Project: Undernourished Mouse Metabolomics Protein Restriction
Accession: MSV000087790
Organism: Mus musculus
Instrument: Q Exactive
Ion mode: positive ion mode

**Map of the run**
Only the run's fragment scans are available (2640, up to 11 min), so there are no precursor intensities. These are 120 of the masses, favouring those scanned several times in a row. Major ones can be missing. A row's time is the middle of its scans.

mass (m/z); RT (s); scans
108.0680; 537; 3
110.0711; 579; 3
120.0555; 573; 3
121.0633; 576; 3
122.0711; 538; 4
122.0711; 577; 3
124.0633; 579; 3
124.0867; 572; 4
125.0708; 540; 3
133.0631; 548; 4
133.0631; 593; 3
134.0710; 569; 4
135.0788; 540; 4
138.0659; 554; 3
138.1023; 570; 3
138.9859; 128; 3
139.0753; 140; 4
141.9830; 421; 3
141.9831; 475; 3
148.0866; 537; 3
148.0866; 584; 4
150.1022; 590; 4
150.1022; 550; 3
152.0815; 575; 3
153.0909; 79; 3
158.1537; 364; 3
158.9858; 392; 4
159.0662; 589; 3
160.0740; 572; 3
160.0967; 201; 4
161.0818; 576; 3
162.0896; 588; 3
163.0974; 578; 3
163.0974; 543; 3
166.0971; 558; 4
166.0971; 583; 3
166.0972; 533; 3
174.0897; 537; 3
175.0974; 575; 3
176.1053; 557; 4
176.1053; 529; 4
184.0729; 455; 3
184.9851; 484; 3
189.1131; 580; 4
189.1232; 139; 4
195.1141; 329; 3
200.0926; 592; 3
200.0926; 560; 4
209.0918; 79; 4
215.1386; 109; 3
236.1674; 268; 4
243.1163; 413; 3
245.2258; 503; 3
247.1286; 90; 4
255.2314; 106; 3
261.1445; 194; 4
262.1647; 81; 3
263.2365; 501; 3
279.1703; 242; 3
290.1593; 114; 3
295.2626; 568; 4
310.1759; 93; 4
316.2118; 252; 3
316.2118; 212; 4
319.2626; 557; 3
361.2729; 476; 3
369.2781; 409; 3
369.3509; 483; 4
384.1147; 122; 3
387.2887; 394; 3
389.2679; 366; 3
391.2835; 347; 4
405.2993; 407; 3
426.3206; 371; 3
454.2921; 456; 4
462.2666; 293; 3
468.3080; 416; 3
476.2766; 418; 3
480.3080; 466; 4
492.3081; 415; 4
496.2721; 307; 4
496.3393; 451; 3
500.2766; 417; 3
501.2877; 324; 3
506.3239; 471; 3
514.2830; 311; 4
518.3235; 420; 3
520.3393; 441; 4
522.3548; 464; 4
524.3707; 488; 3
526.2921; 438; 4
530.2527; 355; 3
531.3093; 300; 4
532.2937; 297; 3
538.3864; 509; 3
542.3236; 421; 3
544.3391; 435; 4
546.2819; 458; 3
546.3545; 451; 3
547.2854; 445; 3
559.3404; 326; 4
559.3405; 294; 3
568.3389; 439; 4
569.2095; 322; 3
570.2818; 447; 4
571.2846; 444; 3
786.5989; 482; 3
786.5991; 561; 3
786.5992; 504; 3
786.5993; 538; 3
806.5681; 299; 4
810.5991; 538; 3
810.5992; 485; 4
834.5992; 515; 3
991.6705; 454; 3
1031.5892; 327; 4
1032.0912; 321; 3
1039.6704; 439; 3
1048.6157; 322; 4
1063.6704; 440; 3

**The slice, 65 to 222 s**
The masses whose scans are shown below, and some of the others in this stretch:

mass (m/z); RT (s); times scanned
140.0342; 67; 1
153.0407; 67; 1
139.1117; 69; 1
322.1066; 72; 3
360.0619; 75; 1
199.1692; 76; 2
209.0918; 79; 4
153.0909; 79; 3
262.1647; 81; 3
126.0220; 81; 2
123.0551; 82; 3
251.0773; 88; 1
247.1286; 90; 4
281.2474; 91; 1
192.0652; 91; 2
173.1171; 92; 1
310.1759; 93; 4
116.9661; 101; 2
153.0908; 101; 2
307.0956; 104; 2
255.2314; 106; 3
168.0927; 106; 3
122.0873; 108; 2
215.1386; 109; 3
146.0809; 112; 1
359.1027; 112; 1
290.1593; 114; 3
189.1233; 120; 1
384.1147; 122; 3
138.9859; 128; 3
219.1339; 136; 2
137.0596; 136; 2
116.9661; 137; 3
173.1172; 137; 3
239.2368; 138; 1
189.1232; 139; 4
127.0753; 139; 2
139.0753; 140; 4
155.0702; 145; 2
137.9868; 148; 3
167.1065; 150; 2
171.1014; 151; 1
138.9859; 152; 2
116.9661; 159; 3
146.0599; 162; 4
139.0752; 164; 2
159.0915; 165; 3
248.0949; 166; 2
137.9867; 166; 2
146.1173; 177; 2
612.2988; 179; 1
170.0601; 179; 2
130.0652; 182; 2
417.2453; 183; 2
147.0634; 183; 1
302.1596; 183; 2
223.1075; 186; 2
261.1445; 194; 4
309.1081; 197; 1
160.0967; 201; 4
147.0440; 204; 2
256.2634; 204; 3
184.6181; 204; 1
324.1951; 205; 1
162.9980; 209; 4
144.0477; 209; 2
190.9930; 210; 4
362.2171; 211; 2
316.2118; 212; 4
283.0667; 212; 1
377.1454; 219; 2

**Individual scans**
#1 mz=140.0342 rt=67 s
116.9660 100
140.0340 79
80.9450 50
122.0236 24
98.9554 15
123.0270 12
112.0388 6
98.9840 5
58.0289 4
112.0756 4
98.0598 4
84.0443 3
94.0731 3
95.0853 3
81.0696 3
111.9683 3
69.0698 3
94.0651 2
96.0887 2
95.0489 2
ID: C6H6NO3+; most likely C6H5NO3 as [M+H]+. No structure assigned. Much of the strong signal is not assigned to this ion.

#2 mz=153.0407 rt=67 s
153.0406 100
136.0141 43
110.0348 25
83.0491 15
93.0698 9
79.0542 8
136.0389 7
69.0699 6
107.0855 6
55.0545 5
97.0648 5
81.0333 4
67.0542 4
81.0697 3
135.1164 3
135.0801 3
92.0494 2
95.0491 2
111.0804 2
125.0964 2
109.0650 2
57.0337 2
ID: [M+H]+ of C5H4N4O2; best candidate, uncertain: Oxypurinol, O=c1nc2[nH][nH]cc-2c(=O)[nH]1.
Chance of each structure for C5H4N4O2 [M+H]+: Oxypurinol, O=c1nc2[nH][nH]cc-2c(=O)[nH]1 (0.58); other (0.42)
Annotated peaks: 57.0337: C3H5O+ loss of C2N4O; 110.0348: C4H4N3O+ loss of HNCO; 153.0406: C5H5N4O2+ (precursor)

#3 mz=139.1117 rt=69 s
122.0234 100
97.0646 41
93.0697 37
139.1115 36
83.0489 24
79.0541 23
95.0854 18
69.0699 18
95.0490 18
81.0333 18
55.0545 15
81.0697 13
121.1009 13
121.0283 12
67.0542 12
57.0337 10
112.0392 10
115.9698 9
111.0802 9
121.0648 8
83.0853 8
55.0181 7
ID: Ion formula C9H15O+; adduct and structure open.
Annotated peaks: 55.0181: C3H3O+ loss of C6H12; 55.0545: C4H7+ loss of C5H8O; 57.0337: C3H5O+ loss of C6H10; 67.0542: C5H7+ loss of C4H8O; 69.0699: C5H9+ loss of C4H6O; 79.0541: C6H7+ loss of C3H8O; 81.0333: C5H5O+ loss of C4H10; 81.0697: C6H9+ loss of C3H6O; 83.0489: C5H7O+ loss of C4H8; 83.0853: C6H11+ loss of C3H4O; 93.0697: C7H9+ loss of C2H6O; 95.0490: C6H7O+ loss of C3H8; 95.0854: C7H11+ loss of C2H4O; 97.0646: C6H9O+ loss of C3H6; 111.0802: C7H11O+ loss of C2H4; 121.1009: C9H13+ loss of H2O; 139.1115: C9H15O+ (precursor)

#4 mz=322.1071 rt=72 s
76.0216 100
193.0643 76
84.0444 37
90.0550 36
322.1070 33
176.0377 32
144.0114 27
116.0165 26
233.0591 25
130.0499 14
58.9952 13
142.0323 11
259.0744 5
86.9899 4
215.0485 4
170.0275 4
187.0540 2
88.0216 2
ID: Tentatively COC(=O)CNC(=O)C(CS)NC(=O)CCC(N)C(=O)O or a related isomer (C11H19N3O6S, [M+H]+).
Annotated peaks: 58.9952: C2H3S+; 76.0216: C2H6NS+; 84.0444: C4H6NO+; 86.9899: C3H3OS+; 90.0550: C3H8NO2+; 116.0165: C4H6NOS+; 130.0499: C5H8NO3+; 142.0323: C6H8NOS+; 144.0114: C5H6NO2S+; 176.0377: C6H10NO3S+; 193.0643: C6H13N2O3S+; 233.0591: C8H13N2O4S+ loss of C3H7NO2; 259.0744: C10H15N2O4S+ loss of CH5NO2; 322.1070: C11H20N3O6S+ (precursor)

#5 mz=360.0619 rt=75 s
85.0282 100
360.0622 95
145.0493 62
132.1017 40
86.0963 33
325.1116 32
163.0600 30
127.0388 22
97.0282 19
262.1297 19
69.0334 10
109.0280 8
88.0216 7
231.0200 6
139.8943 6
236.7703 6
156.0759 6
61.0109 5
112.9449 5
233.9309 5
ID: Comes out with scan 4, and the two masses fit one molecule, C11H19N3O6S, as [M+H]+ there and [M+K]+ here. Tentatively COC(=O)CNC(=O)C(CS)NC(=O)CCC(N)C(=O)O or a related isomer (C11H19N3O6S, [M+K]+). This ion alone may not settle the call.
Annotated peaks: 61.0109: C2H5S+; 69.0334: C4H5O+; 85.0282: C4H5O2+; 86.0963: C5H12N+; 88.0216: C3H6NS+; 97.0282: C5H5O2+; 109.0280: C6H5O2+; 112.9449: C2H2KOS+; 127.0388: C6H7O3+; 132.1017: C6H14NO2+; 145.0493: C6H9O4+; 156.0759: C6H10N3O2+; 163.0600: C6H11O5+; 231.0200: C6H12KN2O3S+; 360.0622: C11H19KN3O6S+ (precursor)

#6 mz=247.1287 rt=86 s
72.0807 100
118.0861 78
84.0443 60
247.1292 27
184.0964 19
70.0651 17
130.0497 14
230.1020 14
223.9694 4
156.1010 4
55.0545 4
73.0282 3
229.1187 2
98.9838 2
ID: Likely gamma-glutamylvaline, CC(C)C(NC(=O)CCC(N)C(=O)O)C(=O)O (C10H18N2O5, [M+H]+).
Chance of each structure for C10H18N2O5 [M+H]+: gamma-glutamylvaline, CC(C)C(NC(=O)CCC(N)C(=O)O)C(=O)O (0.70); 2-amino-5-[[(1S)-1-carboxybutyl]amino]-5-oxopentanoic acid, CCCC(NC(=O)CCC(N)C(=O)O)C(=O)O (0.04); other (0.26)
Annotated peaks: 55.0545: C4H7+; 70.0651: C4H8N+; 72.0807: C4H10N+ valine immonium; 84.0443: C4H6NO+; 118.0861: C5H12NO2+ (*NC(C(=O)O)C(C)C); 130.0497: C5H8NO3+ (*C(=O)CCC(N)C(=O)O); 156.1010: C8H14NO2+ loss of C2H5NO3; 184.0964: C9H14NO3+ loss of CH5NO2; 230.1020: C10H16NO5+ loss of NH3; 247.1292: C10H19N2O5+ (precursor)

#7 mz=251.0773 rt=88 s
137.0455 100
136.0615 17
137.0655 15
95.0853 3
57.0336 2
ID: C10H11N4O4+; most likely C10H10N4O4 as [M+H]+. No structure assigned. This scan alone may not settle the call.
Chance of each structure for C10H10N4O4 [M+H]+: O=c1[nH]cnc2c1ncn2C1OC(CO)=CC1O (0.08); O=c1[nH]cnc2c1ncn2C1C=C(O)C(CO)O1 (in silico) (0.04); other (0.88)
Annotated peaks: 137.0455: C5H5N4O+

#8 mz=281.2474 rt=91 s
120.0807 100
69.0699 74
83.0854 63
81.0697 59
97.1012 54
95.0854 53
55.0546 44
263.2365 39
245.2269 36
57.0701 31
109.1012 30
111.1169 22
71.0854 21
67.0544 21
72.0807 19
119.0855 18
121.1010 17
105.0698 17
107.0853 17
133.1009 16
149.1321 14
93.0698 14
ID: Precursor loses H2O to 263.2365, 2 H2O to 245.2269. Low-mass fragments fit 149.1321 C11H17+, 121.1010 C9H13+, 111.1169 C8H15+, 109.1012 C8H13+, 107.0853 C8H11+, 97.1012 C7H13+, 95.0854 C7H11+, 93.0698 C7H9+, 83.0854 C6H11+, 81.0697 C6H9+, 72.0807 C4H10N+, 71.0854 C5H11+, 69.0699 C5H9+, 67.0544 C5H7+, 57.0701 C4H9+, 55.0546 C4H7+. Formula: undetermined. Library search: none.

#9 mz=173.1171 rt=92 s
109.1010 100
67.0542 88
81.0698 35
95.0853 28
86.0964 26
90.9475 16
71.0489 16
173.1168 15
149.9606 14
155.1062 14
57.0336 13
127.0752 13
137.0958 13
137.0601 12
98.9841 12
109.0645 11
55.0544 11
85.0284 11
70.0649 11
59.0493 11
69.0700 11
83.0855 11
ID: Precursor loses H2O to 155.1062, 2 H2O to 137.0958, C2H6O to 127.0752, CH2O2 + H2O to 109.1010. Low-mass fragments fit 155.1062 C9H15O2+, 127.0752 C7H11O2+, 109.1010 C8H13+, 95.0853 C7H11+, 85.0284 C4H5O2+, 83.0855 C6H11+, 81.0698 C6H9+, 71.0489 C4H7O+, 69.0700 C5H9+, 67.0542 C5H7+, 59.0493 C3H7O+, 57.0336 C3H5O+, 55.0544 C4H7+. Formula: undetermined. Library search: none.

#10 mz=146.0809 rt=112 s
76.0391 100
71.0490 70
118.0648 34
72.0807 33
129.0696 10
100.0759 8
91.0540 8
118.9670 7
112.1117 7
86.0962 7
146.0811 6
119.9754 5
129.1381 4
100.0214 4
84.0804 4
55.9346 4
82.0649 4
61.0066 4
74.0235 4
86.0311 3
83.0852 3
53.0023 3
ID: [M+H]+ of C6H11NO3; best candidate, uncertain: N-Isobutyrylglycine, CC(C)C(=O)NCC(=O)O. Class: Carboxylic acids and derivatives.
Chance of each structure for C6H11NO3 [M+H]+: N-Isobutyrylglycine, CC(C)C(=O)NCC(=O)O (0.65); N-butyrylglycine, CCCC(=O)NCC(=O)O (0.07); other (0.28)
Annotated peaks: 71.0490: C4H7O+ loss of C2H5NO2; 72.0807: C4H10N+ loss of C2H2O3; 76.0391: C2H6NO2+ loss of C4H6O; 82.0649: C5H8N+ loss of CH2O2 + H2O; 84.0804: C5H10N+ loss of CH2O3; 100.0759: C5H10NO+ loss of CH2O2; 146.0811: C6H12NO3+ (precursor)

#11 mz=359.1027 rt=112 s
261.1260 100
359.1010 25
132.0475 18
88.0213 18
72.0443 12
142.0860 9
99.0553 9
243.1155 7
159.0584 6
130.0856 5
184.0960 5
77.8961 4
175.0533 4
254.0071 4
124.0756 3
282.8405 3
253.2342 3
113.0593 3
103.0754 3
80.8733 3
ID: Likely Phosphopantetheine, CC(C)(COP(=O)(O)O)C(O)C(=O)NCCC(=O)NCCS (C11H23N2O7PS, [M+H]+).
Chance of each structure for C11H23N2O7PS [M+H]+: Phosphopantetheine, CC(C)(COP(=O)(O)O)C(O)C(=O)NCCC(=O)NCCS (0.79); other (0.21)
Annotated peaks: 72.0443: C3H6NO+; 88.0213: C3H6NS+; 99.0553: C4H7N2O+; 130.0856: C6H12NO2+; 132.0475: C5H10NOS+ (*CCC(=O)NCCS); 142.0860: C7H12NO2+; 159.0584: C6H11N2OS+; 184.0960: C9H14NO3+; 261.1260: C11H21N2O3S+ (*CC(C)(C)C(O)C(=O)NCCC(=O)NCCS); 359.1010: C11H24N2O7PS+ (precursor)

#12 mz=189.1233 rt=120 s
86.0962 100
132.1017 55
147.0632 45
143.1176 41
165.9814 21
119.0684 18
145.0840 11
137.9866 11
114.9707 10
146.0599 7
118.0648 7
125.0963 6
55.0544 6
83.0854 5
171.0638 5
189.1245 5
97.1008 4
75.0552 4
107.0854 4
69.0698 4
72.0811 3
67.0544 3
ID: Tentatively Gly-Ile, CCC(C)C(NC(=O)CN)C(=O)O or a related isomer (C8H16N2O3, [M+H]+).
Annotated peaks: 55.0544: C4H7+; 75.0552: C2H7N2O+; 83.0854: C6H11+; 86.0962: C5H12N+; 97.1008: C7H13+ loss of CH4N2O3; 118.0648: C8H8N+; 132.1017: C6H14NO2+ loss of C2H3NO; 143.1176: C7H15N2O+ loss of CH2O2; 189.1245: C8H17N2O3+ (precursor)

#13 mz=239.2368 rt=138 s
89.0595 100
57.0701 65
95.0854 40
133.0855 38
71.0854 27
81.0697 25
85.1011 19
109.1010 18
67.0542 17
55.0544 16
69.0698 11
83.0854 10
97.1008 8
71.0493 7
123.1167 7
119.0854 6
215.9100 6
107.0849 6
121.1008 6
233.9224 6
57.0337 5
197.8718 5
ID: Ion formula C16H31O+; adduct and structure open. Class: Fatty Acyls.
Annotated peaks: 55.0544: C4H7+; 57.0337: C3H5O+; 57.0701: C4H9+; 67.0542: C5H7+; 69.0698: C5H9+; 71.0493: C4H7O+; 71.0854: C5H11+; 81.0697: C6H9+; 83.0854: C6H11+; 85.1011: C6H13+; 95.0854: C7H11+; 97.1008: C7H13+; 107.0849: C8H11+; 109.1010: C8H13+; 121.1008: C9H13+; 123.1167: C9H15+

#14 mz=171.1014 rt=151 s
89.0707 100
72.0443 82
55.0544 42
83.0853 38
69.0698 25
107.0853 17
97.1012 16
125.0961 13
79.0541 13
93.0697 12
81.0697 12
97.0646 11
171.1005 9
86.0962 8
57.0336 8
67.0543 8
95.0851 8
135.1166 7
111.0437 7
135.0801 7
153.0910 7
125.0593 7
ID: C9H15O3+; most likely C9H14O3 as [M+H]+. No structure assigned.
Annotated peaks: 55.0544: C4H7+; 57.0336: C3H5O+; 67.0543: C5H7+; 69.0698: C5H9+; 79.0541: C6H7+ loss of C3H8O3; 81.0697: C6H9+ loss of C3H6O3; 83.0853: C6H11+ loss of C3H4O3; 93.0697: C7H9+ loss of C2H6O3; 95.0851: C7H11+ loss of C2H4O3; 97.0646: C6H9O+ loss of C3H6O2; 97.1012: C7H13+ loss of C2H2O3; 107.0853: C8H11+ loss of CH2O2 + H2O; 111.0437: C6H7O2+ loss of C3H8O; 125.0593: C7H9O2+ loss of C2H6O; 125.0961: C8H13O+ loss of CH2O2; 135.0801: C9H11O+ loss of 2 H2O; 153.0910: C9H13O2+ loss of H2O; 171.1005: C9H15O3+ (precursor)

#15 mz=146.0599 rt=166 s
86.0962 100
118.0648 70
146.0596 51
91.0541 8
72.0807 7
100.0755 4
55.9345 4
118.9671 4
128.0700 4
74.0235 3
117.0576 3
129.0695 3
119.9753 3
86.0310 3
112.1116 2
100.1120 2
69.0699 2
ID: Ion formula C9H8NO+; adduct and structure open.

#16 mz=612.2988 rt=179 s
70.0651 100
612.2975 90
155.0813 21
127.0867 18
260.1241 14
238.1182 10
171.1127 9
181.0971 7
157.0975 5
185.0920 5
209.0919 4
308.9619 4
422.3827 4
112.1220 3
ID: C26H42N7O10+; most likely C26H41N7O10 as [M+H]+. No structure assigned.
Annotated peaks: 70.0651: C4H8N+; 127.0867: C6H11N2O+; 155.0813: C7H11N2O2+; 157.0975: C7H13N2O2+; 171.1127: C8H15N2O2+; 181.0971: C9H13N2O2+; 185.0920: C8H13N2O3+; 209.0919: C10H13N2O3+; 238.1182: C11H16N3O3+; 612.2975: C26H42N7O10+ (precursor)

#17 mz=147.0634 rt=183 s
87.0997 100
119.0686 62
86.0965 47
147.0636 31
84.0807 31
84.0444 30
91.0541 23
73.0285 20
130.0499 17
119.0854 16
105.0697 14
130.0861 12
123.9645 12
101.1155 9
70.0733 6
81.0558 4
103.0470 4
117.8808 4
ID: Precursor loses CO to 119.0686. Low-mass fragments fit 84.0807 C5H10N+, 73.0285 C3H5O2+. Possible markers: 84.0807 (lysine or pipecolate immonium). Formula: undetermined. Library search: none.

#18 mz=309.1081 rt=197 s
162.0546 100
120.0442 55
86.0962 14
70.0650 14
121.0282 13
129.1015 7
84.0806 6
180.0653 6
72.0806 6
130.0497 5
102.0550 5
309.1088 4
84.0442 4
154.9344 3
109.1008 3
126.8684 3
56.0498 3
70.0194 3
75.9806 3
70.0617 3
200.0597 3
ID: Likely 2-[(4-acetamidobenzoyl)amino]pentanedioic acid, CC(=O)Nc1ccc(C(=O)NC(CCC(=O)O)C(=O)O)cc1 (C14H16N2O6, [M+H]+).
Chance of each structure for C14H16N2O6 [M+H]+: 2-[(4-acetamidobenzoyl)amino]pentanedioic acid, CC(=O)Nc1ccc(C(=O)NC(CCC(=O)O)C(=O)O)cc1 (0.73); other (0.27)
Annotated peaks: 70.0650: C4H8N+; 72.0806: C4H10N+; 84.0806: C5H10N+; 86.0962: C5H12N+; 102.0550: C4H8NO2+; 120.0442: C7H6NO+; 121.0282: C7H5O2+; 129.1015: C6H13N2O+; 130.0497: C5H8NO3+; 162.0546: C9H8NO2+ (*C(=O)c1ccc(NC(C)=O)cc1); 180.0653: C9H10NO3+; 309.1088: C14H17N2O6+ (precursor)

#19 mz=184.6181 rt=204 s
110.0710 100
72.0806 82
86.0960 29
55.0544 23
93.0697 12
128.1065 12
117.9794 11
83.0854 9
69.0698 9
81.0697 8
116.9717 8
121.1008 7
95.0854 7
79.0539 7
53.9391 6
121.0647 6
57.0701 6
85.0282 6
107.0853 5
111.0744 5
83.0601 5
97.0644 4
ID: Formula: undetermined. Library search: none.

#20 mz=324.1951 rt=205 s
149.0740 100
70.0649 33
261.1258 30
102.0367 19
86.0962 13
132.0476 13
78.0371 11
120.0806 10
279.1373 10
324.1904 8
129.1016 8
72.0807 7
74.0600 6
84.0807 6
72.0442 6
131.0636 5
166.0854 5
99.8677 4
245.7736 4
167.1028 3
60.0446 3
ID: Precursor loses C2H7N to 279.1373. Low-mass fragments fit 129.1016 C6H13N2O+, 120.0806 C8H10N+, 86.0962 C5H12N+, 84.0807 C5H10N+, 74.0600 C3H8NO+, 72.0807 C4H10N+, 72.0442 C3H6NO+, 70.0649 C4H8N+. Possible markers: 70.0649 (proline immonium). Candidate ion formulas, none certain: C13H30N3O4S+, score 0.13. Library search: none.

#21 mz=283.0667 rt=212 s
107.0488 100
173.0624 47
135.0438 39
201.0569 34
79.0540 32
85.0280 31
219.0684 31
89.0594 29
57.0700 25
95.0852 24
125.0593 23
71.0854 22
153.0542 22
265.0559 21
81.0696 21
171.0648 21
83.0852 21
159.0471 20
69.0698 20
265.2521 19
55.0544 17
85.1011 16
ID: Precursor loses H2O to 265.0559. Low-mass fragments fit 153.0542 C8H9O3+, 125.0593 C7H9O2+, 107.0488 C7H7O+, 89.0594 C4H9O2+, 85.0280 C4H5O2+, 81.0696 C6H9+, 79.0540 C6H7+, 71.0854 C5H11+, 69.0698 C5H9+, 57.0700 C4H9+, 55.0544 C4H7+. Possible markers: 89.0594 (polyethylene glycol unit). Formula: undetermined. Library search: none.

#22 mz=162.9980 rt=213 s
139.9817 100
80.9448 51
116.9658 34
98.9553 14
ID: Reads as inorganic or metal-containing ion.

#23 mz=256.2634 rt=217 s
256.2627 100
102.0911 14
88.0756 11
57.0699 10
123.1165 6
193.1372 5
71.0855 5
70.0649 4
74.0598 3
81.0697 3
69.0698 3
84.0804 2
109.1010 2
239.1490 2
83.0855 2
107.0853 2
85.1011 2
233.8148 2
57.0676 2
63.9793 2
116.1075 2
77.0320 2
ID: Likely Palmitamide, CCCCCCCCCCCCCCCC(N)=O or a close isomer (C16H33NO, [M+H]+).
Annotated peaks: 57.0699: C4H9+; 69.0698: C5H9+; 70.0649: C4H8N+; 71.0855: C5H11+; 74.0598: C3H8NO+; 81.0697: C6H9+; 83.0855: C6H11+; 84.0804: C5H10N+; 85.1011: C6H13+; 88.0756: C4H10NO+; 102.0911: C5H12NO+; 107.0853: C8H11+; 109.1010: C8H13+; 116.1075: C6H14NO+; 123.1165: C9H15+; 256.2627: C16H34NO+ (precursor)

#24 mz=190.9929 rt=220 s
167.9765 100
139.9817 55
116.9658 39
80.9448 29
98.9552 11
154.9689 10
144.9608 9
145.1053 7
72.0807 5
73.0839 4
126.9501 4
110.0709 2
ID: Reads as inorganic or metal-containing ion.

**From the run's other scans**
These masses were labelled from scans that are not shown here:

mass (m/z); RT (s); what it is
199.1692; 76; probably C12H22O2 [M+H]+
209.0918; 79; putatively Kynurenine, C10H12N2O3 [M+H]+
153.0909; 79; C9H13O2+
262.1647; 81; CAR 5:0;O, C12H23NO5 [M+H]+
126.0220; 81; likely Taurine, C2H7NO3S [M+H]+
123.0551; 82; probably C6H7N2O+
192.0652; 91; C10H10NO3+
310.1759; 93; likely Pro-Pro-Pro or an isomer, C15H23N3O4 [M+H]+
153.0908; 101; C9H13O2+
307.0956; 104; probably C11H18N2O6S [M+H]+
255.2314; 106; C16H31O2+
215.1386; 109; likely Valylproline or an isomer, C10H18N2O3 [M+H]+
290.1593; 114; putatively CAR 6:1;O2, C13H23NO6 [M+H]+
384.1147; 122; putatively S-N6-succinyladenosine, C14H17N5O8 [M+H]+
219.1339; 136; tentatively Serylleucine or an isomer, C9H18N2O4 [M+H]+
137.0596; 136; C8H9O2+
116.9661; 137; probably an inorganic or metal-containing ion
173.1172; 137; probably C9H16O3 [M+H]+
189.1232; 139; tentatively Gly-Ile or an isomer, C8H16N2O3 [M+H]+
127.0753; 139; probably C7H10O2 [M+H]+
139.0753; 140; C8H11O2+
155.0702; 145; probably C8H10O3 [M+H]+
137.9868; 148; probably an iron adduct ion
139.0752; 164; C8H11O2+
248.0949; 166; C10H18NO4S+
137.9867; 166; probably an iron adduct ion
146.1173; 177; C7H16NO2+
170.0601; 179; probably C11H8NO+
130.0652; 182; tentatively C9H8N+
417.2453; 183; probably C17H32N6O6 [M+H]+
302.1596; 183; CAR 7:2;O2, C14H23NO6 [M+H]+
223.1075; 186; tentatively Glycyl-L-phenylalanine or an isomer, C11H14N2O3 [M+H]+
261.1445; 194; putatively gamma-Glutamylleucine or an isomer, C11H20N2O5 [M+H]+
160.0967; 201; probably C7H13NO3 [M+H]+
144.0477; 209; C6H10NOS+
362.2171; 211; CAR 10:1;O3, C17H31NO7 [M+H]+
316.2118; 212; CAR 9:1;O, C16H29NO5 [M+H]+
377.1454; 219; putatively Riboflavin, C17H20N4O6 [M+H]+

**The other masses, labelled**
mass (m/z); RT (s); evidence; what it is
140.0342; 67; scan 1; probably C6H5NO3 [M+H]+ (the spectrum may be mixed)
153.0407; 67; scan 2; tentatively Oxypurinol, C5H4N4O2 [M+H]+
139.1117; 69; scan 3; C9H15O+
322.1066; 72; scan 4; tentatively COC(=O)CNC(=O)C(CS)NC(=O)CCC(N)C(=O)O or an isomer, C11H19N3O6S [M+H]+
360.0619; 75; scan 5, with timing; probably [M+K]+ of the molecule that gives 322.1066 (tentatively COC(=O)CNC(=O)C(CS)NC(=O)CCC(N)C(=O)O or an isomer)
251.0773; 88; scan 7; probably C10H10N4O4 [M+H]+
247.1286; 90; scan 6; likely gamma-glutamylvaline, C10H18N2O5 [M+H]+
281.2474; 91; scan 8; unknown
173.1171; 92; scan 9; unknown
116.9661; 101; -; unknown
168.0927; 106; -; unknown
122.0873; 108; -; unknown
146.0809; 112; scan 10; tentatively N-Isobutyrylglycine, C6H11NO3 [M+H]+
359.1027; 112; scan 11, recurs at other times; likely Phosphopantetheine, C11H23N2O7PS [M+H]+ (perhaps background, or a peak's tail)
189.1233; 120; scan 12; tentatively Gly-Ile or an isomer, C8H16N2O3 [M+H]+
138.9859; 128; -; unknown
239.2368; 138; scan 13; C16H31O+
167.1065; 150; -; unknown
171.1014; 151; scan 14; probably C9H14O3 [M+H]+
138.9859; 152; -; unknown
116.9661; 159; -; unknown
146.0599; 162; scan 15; probably C9H8NO+
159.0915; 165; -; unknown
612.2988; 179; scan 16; probably C26H41N7O10 [M+H]+
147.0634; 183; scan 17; unknown
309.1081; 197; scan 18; likely 2-[(4-acetamidobenzoyl)amino]pentanedioic acid, C14H16N2O6 [M+H]+
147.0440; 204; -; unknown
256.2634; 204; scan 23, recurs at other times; likely Palmitamide or an isomer, C16H33NO [M+H]+, usually a lab contaminant (perhaps background, or a peak's tail)
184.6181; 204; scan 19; unknown
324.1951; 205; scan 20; unknown
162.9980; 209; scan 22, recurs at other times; probably an inorganic or metal-containing ion (perhaps background, or a peak's tail)
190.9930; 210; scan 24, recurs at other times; probably an inorganic or metal-containing ion (perhaps background, or a peak's tail)
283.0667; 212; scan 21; unknown

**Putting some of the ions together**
- At 72 s, 2 masses probably come from one molecule, tentatively COC(=O)CNC(=O)C(CS)NC(=O)CCC(N)C(=O)O or an isomer (C11H19N3O6S): 322.1066 [M+H]+ and 360.0619 [M+K]+.